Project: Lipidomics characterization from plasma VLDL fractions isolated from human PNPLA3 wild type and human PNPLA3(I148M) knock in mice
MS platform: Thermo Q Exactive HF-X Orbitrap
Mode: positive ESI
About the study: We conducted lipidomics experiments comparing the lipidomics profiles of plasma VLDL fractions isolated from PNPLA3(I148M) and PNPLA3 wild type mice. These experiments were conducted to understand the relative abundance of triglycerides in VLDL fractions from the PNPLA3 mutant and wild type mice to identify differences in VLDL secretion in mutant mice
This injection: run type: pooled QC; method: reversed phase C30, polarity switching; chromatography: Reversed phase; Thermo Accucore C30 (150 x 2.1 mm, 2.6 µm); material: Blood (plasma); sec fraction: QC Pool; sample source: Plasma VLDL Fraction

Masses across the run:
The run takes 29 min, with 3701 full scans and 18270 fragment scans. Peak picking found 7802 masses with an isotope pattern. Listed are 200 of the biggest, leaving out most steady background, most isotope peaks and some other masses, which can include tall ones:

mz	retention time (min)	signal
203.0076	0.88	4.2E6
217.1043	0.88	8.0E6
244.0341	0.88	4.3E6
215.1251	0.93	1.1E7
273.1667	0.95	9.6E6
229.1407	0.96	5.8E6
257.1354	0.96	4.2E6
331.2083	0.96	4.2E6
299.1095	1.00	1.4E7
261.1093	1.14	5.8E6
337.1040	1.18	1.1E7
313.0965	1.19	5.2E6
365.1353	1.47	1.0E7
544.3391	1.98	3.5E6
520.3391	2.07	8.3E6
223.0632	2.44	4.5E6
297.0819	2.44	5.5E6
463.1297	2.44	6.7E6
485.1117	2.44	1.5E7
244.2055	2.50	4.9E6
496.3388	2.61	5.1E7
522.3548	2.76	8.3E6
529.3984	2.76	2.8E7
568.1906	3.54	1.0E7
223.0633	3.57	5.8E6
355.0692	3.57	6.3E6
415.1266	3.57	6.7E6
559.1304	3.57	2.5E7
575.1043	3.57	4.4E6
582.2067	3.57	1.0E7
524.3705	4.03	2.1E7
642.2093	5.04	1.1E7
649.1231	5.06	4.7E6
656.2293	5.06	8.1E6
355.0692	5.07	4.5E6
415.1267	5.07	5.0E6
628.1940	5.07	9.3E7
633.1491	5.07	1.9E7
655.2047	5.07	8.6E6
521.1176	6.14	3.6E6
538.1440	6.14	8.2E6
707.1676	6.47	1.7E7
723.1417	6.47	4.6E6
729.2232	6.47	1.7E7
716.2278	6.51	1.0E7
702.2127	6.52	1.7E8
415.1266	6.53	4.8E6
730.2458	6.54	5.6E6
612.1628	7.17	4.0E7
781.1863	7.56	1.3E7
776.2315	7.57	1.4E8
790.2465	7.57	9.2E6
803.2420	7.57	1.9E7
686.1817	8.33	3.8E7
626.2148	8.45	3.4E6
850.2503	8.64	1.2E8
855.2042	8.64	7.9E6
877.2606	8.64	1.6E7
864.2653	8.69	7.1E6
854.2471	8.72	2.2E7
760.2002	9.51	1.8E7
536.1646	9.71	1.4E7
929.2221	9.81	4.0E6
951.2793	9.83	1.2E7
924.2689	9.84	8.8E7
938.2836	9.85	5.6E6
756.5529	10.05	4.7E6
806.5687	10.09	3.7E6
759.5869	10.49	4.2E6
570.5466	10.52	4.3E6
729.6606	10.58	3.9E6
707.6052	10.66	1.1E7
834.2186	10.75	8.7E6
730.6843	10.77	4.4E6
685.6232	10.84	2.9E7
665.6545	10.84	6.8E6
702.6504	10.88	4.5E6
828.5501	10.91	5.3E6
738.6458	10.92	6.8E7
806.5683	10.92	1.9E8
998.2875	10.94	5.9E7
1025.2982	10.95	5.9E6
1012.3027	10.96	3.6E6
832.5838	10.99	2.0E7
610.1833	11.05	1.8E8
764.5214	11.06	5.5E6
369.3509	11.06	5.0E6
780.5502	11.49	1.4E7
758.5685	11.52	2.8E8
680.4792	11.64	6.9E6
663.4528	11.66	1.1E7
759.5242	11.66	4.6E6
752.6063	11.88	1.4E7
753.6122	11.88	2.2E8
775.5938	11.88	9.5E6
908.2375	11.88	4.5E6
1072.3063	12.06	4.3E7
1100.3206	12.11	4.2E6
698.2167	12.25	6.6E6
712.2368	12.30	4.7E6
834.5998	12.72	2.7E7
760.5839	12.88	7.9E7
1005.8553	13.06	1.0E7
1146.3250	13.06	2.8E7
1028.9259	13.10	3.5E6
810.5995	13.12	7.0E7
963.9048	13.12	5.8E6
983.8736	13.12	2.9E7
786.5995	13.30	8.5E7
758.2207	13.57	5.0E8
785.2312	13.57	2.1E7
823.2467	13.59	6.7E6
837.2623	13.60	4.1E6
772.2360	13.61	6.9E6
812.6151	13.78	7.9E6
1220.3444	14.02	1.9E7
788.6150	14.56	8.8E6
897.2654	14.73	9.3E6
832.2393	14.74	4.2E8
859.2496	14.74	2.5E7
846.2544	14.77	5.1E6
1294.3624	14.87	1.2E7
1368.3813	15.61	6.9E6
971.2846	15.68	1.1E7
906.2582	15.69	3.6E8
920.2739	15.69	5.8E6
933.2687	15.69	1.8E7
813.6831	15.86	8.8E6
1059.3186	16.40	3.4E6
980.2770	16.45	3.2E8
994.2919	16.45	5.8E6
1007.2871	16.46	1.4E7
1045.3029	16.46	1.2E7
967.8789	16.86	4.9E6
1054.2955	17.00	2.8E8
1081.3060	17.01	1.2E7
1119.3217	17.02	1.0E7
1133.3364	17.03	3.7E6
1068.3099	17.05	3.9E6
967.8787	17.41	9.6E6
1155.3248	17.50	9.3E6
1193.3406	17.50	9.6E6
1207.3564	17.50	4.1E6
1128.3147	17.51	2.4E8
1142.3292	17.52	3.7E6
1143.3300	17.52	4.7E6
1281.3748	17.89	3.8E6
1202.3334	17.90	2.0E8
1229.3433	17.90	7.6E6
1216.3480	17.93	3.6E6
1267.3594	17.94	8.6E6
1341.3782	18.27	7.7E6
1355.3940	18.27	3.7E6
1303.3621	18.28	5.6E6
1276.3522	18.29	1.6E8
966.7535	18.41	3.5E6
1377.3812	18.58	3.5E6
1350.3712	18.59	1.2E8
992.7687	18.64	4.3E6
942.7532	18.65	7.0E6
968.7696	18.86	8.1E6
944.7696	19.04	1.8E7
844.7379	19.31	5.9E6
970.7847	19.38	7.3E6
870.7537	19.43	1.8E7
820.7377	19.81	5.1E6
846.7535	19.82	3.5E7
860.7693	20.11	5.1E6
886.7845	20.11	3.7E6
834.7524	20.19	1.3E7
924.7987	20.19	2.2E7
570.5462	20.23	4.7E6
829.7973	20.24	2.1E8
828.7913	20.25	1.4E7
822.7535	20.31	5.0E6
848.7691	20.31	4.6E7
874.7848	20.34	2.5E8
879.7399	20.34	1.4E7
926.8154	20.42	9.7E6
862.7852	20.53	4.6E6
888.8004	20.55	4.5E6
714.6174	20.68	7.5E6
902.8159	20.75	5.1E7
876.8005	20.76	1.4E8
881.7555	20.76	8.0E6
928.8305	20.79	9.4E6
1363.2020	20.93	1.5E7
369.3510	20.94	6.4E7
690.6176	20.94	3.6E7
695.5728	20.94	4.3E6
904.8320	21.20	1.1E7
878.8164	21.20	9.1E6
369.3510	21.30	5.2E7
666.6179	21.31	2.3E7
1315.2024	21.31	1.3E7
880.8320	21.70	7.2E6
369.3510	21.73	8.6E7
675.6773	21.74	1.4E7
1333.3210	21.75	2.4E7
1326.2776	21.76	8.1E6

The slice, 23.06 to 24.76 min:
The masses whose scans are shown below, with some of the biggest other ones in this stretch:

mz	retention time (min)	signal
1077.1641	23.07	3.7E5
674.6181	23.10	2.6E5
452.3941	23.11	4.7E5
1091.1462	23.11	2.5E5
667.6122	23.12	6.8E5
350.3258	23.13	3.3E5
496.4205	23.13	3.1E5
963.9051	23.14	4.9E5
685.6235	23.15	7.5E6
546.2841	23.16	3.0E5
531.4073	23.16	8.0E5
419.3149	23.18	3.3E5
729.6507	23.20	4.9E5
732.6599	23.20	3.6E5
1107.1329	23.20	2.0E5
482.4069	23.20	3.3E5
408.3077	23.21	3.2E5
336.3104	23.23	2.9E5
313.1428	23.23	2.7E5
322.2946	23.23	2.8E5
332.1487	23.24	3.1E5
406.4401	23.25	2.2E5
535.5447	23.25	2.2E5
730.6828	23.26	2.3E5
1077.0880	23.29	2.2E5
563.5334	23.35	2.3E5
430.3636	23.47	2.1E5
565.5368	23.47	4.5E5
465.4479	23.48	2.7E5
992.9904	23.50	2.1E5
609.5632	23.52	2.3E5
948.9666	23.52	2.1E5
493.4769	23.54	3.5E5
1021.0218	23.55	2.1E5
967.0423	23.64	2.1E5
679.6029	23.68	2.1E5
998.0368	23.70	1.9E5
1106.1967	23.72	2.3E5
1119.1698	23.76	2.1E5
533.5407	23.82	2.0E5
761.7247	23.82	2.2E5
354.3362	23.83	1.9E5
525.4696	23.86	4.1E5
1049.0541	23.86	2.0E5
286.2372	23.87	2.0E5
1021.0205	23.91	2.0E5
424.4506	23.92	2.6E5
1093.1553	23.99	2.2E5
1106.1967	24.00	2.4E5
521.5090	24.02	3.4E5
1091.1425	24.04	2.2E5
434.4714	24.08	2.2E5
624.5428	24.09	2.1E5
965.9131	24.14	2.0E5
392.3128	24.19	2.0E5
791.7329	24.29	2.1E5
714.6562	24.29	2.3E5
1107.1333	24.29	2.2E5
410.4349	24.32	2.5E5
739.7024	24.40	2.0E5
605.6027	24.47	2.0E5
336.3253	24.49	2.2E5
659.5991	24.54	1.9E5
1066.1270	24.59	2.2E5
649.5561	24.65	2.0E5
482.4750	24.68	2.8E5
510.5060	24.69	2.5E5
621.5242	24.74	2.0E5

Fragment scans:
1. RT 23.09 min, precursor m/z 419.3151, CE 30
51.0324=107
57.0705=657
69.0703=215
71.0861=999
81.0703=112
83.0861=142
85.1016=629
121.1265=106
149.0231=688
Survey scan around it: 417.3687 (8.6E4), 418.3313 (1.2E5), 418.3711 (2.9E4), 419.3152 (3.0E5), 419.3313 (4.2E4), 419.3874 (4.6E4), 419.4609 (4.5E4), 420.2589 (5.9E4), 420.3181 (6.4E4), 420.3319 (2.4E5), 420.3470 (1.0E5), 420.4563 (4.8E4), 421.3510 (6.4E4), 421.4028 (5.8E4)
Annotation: Likely formula C26H42O4 ([M+H]+, ion C26H43O4+). Class: Benzene and substituted derivatives.
Peaks: 149.0231 C8H5O3+; 85.1016 C6H13+; 83.0861 C6H11+; 81.0703 C6H9+; 71.0861 C5H11+; 69.0703 C5H9+; 57.0705 C4H9+

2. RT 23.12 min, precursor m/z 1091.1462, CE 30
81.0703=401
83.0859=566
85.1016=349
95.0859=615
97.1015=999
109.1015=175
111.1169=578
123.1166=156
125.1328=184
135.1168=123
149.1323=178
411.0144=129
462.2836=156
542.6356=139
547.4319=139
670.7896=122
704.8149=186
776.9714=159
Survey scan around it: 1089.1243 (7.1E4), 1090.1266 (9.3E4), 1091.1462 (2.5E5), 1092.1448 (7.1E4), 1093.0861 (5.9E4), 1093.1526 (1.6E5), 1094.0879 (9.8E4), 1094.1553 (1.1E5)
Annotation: Fragments with one fitting formula: 149.1323 C11H17+, 135.1168 C10H15+, 125.1328 C9H17+, 123.1166 C9H15+, 111.1169 C8H15+, 109.1015 C8H13+, 97.1015 C7H13+, 95.0859 C7H11+, 85.1016 C6H13+, 83.0859 C6H11+, 81.0703 C6H9+.

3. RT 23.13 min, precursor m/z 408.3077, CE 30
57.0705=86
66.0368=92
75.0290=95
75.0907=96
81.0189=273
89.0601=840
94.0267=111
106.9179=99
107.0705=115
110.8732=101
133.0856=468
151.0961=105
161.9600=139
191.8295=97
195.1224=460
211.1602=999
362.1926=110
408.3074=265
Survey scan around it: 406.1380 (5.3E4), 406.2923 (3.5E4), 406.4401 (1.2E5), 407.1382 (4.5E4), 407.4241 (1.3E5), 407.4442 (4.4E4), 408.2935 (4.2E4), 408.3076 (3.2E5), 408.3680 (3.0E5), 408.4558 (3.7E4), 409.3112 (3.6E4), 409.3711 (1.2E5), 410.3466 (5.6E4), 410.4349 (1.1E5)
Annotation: Fragments with one fitting formula: 133.0856 C6H13O3+, 107.0705 C4H11O3+, 89.0601 C4H9O2+. The spectrum may be mixed.

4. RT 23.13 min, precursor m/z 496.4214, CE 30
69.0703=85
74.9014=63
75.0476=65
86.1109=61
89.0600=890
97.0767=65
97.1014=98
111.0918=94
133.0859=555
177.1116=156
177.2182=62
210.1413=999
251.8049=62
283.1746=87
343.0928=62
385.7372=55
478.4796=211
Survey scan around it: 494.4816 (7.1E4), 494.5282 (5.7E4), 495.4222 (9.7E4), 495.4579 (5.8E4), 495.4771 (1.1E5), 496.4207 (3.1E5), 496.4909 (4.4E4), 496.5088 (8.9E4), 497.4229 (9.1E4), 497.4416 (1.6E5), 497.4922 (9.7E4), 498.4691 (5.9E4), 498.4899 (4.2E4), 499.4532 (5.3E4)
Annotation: Fragments with one fitting formula: 133.0859 C6H13O3+, 111.0918 C6H11N2+, 97.1014 C7H13+, 89.0600 C4H9O2+, 69.0703 C5H9+.

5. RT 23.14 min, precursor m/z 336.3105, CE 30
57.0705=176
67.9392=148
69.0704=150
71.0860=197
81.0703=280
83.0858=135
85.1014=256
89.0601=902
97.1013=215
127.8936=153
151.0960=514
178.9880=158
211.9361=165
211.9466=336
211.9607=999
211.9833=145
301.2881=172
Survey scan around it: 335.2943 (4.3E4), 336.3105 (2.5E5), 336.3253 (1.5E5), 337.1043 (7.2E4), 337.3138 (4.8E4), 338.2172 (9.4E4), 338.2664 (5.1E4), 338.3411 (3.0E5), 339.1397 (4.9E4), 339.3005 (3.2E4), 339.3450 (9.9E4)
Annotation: Ion formula probably C18H42NO4+.
Peaks: 151.0960 C6H15O4+; 97.1013 C7H13+; 85.1014 C6H13+; 83.0858 C6H11+; 81.0703 C6H9+; 71.0860 C5H11+; 69.0704 C5H9+; 57.0705 C4H9+

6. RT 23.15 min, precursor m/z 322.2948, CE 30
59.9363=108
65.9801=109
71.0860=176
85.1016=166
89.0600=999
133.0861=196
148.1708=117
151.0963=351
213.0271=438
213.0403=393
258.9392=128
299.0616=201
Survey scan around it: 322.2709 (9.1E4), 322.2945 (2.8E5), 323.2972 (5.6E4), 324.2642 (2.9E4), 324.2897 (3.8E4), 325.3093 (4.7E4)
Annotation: [M+NH4]+ of C17H36O4; a weak lead is 2-[2-(2-undecoxyethoxy)ethoxy]ethanol, CCCCCCCCCCCOCCOCCOCCO or something close to it. This scan alone may not settle the call.
Peaks: 151.0963 C6H15O4+; 85.1016 C6H13+; 71.0860 C5H11+

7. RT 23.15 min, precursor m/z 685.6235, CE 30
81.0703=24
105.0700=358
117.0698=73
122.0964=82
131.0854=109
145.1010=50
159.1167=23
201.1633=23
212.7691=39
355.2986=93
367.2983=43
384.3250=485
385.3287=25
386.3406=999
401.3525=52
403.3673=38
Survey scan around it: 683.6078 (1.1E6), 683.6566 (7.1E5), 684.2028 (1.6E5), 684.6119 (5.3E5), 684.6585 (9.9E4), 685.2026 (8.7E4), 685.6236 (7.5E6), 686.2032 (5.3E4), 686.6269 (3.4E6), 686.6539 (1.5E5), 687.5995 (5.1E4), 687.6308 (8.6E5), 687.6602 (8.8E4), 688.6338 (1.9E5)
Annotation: Ion formula probably C44H81N2O3+.

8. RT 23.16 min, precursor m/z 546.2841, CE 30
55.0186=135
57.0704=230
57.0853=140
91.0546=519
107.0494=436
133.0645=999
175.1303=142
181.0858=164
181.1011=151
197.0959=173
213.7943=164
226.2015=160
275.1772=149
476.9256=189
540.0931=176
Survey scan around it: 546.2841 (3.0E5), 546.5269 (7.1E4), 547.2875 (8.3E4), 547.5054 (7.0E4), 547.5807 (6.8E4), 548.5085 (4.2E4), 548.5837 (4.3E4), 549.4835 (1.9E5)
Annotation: Formula candidates: C33H40NO6+, score 0.71. If C33H40NO6+: fragments: 197.0959 C14H13O+, 181.1011 C14H13+, 181.0858 C10H13O3+, 133.0645 C9H9O+, 107.0494 C7H7O+, 91.0546 C7H7+, 57.0704 C4H9+, 55.0186 C3H3O+.

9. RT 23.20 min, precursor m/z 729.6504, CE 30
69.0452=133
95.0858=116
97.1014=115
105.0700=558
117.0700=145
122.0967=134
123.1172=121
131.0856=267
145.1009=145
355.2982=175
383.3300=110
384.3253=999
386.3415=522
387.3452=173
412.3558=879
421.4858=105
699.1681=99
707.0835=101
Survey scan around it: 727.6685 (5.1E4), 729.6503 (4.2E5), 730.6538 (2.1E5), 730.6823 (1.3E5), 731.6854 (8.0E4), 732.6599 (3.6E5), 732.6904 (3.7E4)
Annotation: Fragments with one fitting formula: 145.1009 C11H13+, 131.0856 C10H11+, 123.1172 C9H15+, 122.0967 C8H12N+, 117.0700 C9H9+, 105.0700 C8H9+, 97.1014 C7H13+, 95.0858 C7H11+, 69.0452 C3H5N2+. Formula candidates: C46H85N2O4+, score 0.37.

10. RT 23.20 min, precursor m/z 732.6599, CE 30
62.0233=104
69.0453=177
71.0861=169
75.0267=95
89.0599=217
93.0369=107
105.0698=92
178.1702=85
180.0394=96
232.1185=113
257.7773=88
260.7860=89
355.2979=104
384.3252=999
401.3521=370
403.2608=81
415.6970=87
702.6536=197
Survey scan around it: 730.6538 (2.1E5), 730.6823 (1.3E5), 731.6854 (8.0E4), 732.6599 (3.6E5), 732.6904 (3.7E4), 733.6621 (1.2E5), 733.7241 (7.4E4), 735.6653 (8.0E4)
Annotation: Fragments with one fitting formula: 105.0698 C8H9+, 89.0599 C4H9O2+, 71.0861 C5H11+, 69.0453 C3H5N2+.

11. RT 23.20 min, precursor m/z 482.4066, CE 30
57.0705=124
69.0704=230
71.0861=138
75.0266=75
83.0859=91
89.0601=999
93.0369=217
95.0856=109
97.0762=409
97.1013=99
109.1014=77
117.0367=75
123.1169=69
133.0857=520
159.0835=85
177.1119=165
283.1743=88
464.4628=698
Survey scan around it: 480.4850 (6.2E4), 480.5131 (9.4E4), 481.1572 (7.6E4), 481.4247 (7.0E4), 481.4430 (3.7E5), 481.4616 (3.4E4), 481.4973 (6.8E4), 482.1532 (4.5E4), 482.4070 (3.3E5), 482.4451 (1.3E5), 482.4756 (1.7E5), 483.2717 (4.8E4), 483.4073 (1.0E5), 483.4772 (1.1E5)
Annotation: Fragments with one fitting formula: 133.0857 C6H13O3+, 123.1169 C9H15+, 109.1014 C8H13+, 97.1013 C7H13+, 97.0762 C5H9N2+, 95.0856 C7H11+, 89.0601 C4H9O2+, 83.0859 C6H11+, 71.0861 C5H11+, 69.0704 C5H9+. The spectrum may be mixed.

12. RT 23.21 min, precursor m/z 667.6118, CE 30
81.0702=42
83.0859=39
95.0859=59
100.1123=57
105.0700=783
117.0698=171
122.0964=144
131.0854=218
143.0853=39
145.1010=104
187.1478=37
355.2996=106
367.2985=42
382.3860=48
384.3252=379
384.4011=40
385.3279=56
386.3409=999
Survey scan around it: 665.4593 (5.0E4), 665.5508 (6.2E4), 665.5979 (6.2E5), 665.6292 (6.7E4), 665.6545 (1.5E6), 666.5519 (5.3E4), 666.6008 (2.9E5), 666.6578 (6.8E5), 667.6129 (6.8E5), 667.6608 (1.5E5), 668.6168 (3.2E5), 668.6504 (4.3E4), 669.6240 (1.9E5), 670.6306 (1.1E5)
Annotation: Fragments with one fitting formula: 145.1010 C11H13+, 131.0854 C10H11+, 122.0964 C8H12N+, 117.0698 C9H9+, 105.0700 C8H9+, 100.1123 C6H14N+, 95.0859 C7H11+.

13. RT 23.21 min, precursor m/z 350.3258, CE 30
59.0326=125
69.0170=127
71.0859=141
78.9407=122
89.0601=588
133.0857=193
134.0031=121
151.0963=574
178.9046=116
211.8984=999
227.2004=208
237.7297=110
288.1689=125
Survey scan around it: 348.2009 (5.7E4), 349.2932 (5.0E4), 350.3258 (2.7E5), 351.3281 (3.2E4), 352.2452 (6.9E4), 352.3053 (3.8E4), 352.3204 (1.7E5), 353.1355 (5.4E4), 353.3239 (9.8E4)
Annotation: Ion formula probably C19H44NO4+. Much of the strong signal is not assigned to this ion.

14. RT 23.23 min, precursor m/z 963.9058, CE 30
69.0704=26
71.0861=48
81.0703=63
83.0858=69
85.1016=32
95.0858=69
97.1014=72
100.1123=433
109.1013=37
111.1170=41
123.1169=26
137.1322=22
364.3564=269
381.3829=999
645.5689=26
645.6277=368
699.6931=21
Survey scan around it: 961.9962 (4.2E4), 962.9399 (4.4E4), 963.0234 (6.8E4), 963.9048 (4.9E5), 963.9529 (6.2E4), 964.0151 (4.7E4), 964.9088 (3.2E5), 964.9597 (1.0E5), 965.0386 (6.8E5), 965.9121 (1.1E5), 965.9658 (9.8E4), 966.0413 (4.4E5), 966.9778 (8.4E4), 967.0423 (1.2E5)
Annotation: Fragments with one fitting formula: 100.1123 C6H14N+, 97.1014 C7H13+, 95.0858 C7H11+, 83.0858 C6H11+, 81.0703 C6H9+.

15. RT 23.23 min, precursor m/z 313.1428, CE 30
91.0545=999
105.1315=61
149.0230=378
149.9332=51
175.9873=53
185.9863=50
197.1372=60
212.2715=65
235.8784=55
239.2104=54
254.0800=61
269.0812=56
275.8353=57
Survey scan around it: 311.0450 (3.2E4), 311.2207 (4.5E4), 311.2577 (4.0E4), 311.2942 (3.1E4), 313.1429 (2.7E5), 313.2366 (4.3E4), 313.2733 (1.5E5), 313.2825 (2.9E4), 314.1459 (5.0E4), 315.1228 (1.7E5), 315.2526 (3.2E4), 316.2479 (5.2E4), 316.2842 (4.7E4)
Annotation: Likely Benzyl butyl phthalate, CCCCOC(=O)c1ccccc1C(=O)OCc1ccccc1 or a close isomer (C19H20O4, [M+H]+).
Peaks: 269.0812 C16H13O4+ (C3H8 lost); 149.0230 C8H5O3+; 91.0545 C7H7+

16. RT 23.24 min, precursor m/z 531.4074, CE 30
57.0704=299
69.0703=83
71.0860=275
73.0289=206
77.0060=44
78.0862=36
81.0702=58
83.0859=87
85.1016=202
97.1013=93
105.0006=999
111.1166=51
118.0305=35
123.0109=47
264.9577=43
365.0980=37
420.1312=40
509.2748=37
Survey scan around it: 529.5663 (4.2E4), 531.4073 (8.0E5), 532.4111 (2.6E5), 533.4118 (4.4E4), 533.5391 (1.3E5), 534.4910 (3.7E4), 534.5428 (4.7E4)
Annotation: Likely CCCCCCCCCCCCOC(=O)CCSCCC(=O)OCCCCCCC(O)CCCCC or a close isomer (C30H58O5S, [M+H]+). Class: Carboxylic acids and derivatives.
Peaks: 123.0109 C3H7O3S+; 111.1166 C8H15+; 105.0006 C3H5O2S+; 97.1013 C7H13+; 85.1016 C6H13+; 83.0859 C6H11+; 81.0702 C6H9+; 77.0060 C2H5OS+; 73.0289 C3H5O2+; 71.0860 C5H11+; 69.0703 C5H9+; 57.0704 C4H9+

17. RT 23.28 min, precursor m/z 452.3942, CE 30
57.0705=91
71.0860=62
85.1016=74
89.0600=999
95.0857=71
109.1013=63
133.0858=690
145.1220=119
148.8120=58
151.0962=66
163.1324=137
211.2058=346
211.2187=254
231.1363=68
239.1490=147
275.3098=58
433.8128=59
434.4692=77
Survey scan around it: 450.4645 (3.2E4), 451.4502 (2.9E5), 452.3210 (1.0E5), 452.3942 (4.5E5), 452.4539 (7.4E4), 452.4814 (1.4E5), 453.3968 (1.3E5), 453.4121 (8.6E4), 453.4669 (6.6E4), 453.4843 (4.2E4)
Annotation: Likely formula C24H50O6 ([M+NH4]+, ion C24H54NO6+). Class: Organooxygen compounds. This scan alone may not settle the call.
Peaks: 239.1490 C10H23O6+; 211.2058 C14H27O+; 163.1324 C8H19O3+; 151.0962 C6H15O4+; 145.1220 C8H17O2+; 109.1013 C8H13+; 95.0857 C7H11+; 85.1016 C6H13+; 71.0860 C5H11+; 57.0705 C4H9+
Ranked candidates for C24H50O6 [M+NH4]+: 0.28 CCCCCCCCCCCCCCOCCOCCOCCOCCOCCO; 0.06 CCCCCCCCCCCCC(C)OCCOCCOCCOCCOCCO (in silico); 0.66 none of these

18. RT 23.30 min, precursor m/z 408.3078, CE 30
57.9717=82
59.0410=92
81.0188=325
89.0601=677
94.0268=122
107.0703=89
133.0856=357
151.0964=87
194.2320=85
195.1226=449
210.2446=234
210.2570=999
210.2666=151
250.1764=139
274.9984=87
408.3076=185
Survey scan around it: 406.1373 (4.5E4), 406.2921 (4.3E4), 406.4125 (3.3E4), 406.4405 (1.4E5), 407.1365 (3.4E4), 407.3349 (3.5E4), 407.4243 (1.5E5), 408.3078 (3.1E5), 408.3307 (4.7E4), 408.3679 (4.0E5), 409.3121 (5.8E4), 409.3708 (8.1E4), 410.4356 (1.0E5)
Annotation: Fragments with one fitting formula: 151.0964 C6H15O4+, 133.0856 C6H13O3+, 107.0703 C4H11O3+, 89.0601 C4H9O2+. The spectrum may be mixed.

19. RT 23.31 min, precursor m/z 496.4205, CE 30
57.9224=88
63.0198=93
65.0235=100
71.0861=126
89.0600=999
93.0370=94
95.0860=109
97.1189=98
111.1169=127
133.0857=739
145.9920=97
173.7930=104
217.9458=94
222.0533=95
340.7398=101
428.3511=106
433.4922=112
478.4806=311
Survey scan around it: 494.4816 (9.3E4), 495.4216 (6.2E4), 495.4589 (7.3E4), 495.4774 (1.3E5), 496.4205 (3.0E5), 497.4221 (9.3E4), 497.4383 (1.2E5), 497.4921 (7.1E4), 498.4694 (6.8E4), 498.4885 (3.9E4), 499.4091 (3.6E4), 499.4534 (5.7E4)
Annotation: Ion formula probably C26H58NO7+. The call may need more than this one scan.
Peaks: 111.1169 C8H15+; 95.0860 C7H11+; 71.0861 C5H11+; 65.0235 CH5O3+
Ranked candidates for C26H54O7 [M+NH4]+: 0.18 3,6,9,12,15,18-Hexaoxadotriacontan-1-ol, CCCCCCCCCCCCCCOCCOCCOCCOCCOCCOCCO; 0.03 CCCCCCCCCCCCC(C)OCCOCCOCCOCCOCCOCCO (in silico); 0.79 none of these

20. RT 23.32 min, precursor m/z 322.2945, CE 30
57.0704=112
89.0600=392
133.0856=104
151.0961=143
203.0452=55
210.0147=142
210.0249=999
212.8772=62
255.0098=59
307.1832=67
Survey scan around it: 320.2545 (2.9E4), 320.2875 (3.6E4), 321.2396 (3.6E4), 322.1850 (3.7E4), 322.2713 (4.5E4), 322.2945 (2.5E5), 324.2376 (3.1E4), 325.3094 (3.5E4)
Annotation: Ion formula probably C17H40NO4+. Another ion of the same compound would help confirm this. Much of the strong signal is not assigned to this ion.

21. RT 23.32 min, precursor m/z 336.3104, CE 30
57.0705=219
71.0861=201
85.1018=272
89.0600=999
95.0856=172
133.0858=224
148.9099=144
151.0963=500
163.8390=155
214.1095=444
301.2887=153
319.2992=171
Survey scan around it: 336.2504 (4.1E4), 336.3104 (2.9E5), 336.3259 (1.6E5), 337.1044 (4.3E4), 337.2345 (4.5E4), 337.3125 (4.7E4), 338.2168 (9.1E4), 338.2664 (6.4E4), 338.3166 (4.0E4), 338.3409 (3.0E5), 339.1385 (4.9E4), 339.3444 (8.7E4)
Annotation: [M+NH4]+ of C18H38O4: Triethylene Glycol Monododecyl Ether, CCCCCCCCCCCCOCCOCCOCCO, or an isomer much like it. Class: Organooxygen compounds.
Peaks: 151.0963 C6H15O4+; 95.0856 C7H11+; 85.1018 C6H13+; 71.0861 C5H11+; 57.0705 C4H9+
Ranked candidates for C18H38O4 [M+NH4]+: 0.37 Triethylene Glycol Monododecyl Ether, CCCCCCCCCCCCOCCOCCOCCO; 0.03 2-[2-[2-(10-methylundecoxy)ethoxy]ethoxy]ethanol, CC(C)CCCCCCCCCOCCOCCOCCO; 0.60 none of these

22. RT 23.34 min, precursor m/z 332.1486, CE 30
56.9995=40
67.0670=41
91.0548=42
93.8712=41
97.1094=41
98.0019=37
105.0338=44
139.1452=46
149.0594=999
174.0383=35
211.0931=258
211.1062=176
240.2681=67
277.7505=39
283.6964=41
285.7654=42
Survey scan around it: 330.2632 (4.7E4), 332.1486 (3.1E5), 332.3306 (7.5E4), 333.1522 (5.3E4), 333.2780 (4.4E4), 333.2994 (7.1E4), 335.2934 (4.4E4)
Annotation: Ion formula probably C18H22NO5+.
Peaks: 149.0594 C9H9O2+; 105.0338 C7H5O+; 91.0548 C7H7+

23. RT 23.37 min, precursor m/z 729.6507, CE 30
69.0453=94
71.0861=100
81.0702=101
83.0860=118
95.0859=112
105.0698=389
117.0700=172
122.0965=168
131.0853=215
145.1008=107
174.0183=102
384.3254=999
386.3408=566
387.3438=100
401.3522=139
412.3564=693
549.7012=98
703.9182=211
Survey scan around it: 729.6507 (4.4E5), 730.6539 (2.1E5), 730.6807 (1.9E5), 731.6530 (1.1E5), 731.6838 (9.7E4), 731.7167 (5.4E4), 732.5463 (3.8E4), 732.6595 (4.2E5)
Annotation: Fragments with one fitting formula: 131.0853 C10H11+, 122.0965 C8H12N+, 117.0700 C9H9+, 105.0698 C8H9+, 95.0859 C7H11+, 83.0860 C6H11+, 81.0702 C6H9+, 71.0861 C5H11+, 69.0453 C3H5N2+.

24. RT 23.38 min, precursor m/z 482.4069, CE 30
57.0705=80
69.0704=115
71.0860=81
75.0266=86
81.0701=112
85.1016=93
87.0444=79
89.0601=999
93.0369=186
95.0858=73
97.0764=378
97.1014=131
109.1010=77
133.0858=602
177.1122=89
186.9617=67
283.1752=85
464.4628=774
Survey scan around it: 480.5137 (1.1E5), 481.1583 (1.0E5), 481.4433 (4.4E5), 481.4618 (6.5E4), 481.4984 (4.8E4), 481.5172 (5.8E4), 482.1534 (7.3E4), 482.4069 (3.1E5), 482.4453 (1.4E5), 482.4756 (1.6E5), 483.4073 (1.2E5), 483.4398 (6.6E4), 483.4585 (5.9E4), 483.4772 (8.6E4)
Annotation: Fragments with one fitting formula: 133.0858 C6H13O3+, 109.1010 C8H13+, 97.1014 C7H13+, 97.0764 C5H9N2+, 95.0858 C7H11+, 89.0601 C4H9O2+, 87.0444 C4H7O2+, 85.1016 C6H13+, 81.0701 C6H9+, 71.0860 C5H11+, 69.0704 C5H9+. The spectrum may be mixed.

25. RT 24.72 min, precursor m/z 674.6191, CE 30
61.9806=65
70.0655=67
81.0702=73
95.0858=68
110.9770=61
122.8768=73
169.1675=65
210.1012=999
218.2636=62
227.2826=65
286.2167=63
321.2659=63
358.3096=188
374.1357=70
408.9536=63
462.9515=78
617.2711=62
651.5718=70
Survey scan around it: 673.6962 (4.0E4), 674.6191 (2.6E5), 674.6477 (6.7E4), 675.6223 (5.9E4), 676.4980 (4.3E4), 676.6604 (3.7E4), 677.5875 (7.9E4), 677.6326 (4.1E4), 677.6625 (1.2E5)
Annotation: Fragments with one fitting formula: 95.0858 C7H11+, 81.0702 C6H9+, 70.0655 C4H8N+. Formula candidates: C40H85NO4P+, score 0.14.

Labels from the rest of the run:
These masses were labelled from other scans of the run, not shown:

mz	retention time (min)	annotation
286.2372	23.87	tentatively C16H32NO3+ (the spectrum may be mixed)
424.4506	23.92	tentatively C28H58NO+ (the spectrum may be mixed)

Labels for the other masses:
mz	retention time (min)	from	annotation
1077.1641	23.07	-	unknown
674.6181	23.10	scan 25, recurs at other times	unknown (perhaps background, or a peak's tail)
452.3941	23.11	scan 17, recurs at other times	probably C24H50O6 [M+NH4]+ (perhaps background, or a peak's tail)
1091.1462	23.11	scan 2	unknown
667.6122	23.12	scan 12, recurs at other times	unknown (perhaps background, or a peak's tail)
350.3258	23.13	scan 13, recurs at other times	tentatively C19H44NO4+ (the spectrum may be mixed) (perhaps background, or a peak's tail)
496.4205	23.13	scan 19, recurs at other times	tentatively C26H58NO7+ (perhaps background, or a peak's tail)
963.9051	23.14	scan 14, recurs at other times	unknown (perhaps background, or a peak's tail)
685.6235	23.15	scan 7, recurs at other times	tentatively C44H81N2O3+ (perhaps background, or a peak's tail)
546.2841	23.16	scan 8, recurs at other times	unknown (perhaps background, or a peak's tail)
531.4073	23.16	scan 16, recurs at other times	likely CCCCCCCCCCCCOC(=O)CCSCCC(=O)OCCCCCCC(O)CCCCC or an isomer, C30H58O5S [M+H]+, usually a lab contaminant (perhaps background, or a peak's tail)
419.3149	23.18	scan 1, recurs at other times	probably C26H42O4 [M+H]+ (perhaps background, or a peak's tail)
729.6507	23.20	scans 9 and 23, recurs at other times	unknown (perhaps background, or a peak's tail)
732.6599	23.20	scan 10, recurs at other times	unknown (perhaps background, or a peak's tail)
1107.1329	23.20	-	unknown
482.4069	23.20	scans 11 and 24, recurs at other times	unknown (perhaps background, or a peak's tail)
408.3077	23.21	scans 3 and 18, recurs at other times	unknown (perhaps background, or a peak's tail)
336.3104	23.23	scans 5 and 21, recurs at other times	Triethylene Glycol Monododecyl Ether or an isomer, C18H38O4 [M+NH4]+, usually a lab contaminant (perhaps background, or a peak's tail)
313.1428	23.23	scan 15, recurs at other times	likely Benzyl butyl phthalate or an isomer, C19H20O4 [M+H]+, usually a lab contaminant (perhaps background, or a peak's tail)
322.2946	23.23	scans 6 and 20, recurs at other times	tentatively 2-[2-(2-undecoxyethoxy)ethoxy]ethanol or an isomer, C17H36O4 [M+NH4]+, usually a lab contaminant (perhaps background, or a peak's tail)
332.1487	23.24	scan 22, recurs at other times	tentatively C18H22NO5+ (perhaps background, or a peak's tail)
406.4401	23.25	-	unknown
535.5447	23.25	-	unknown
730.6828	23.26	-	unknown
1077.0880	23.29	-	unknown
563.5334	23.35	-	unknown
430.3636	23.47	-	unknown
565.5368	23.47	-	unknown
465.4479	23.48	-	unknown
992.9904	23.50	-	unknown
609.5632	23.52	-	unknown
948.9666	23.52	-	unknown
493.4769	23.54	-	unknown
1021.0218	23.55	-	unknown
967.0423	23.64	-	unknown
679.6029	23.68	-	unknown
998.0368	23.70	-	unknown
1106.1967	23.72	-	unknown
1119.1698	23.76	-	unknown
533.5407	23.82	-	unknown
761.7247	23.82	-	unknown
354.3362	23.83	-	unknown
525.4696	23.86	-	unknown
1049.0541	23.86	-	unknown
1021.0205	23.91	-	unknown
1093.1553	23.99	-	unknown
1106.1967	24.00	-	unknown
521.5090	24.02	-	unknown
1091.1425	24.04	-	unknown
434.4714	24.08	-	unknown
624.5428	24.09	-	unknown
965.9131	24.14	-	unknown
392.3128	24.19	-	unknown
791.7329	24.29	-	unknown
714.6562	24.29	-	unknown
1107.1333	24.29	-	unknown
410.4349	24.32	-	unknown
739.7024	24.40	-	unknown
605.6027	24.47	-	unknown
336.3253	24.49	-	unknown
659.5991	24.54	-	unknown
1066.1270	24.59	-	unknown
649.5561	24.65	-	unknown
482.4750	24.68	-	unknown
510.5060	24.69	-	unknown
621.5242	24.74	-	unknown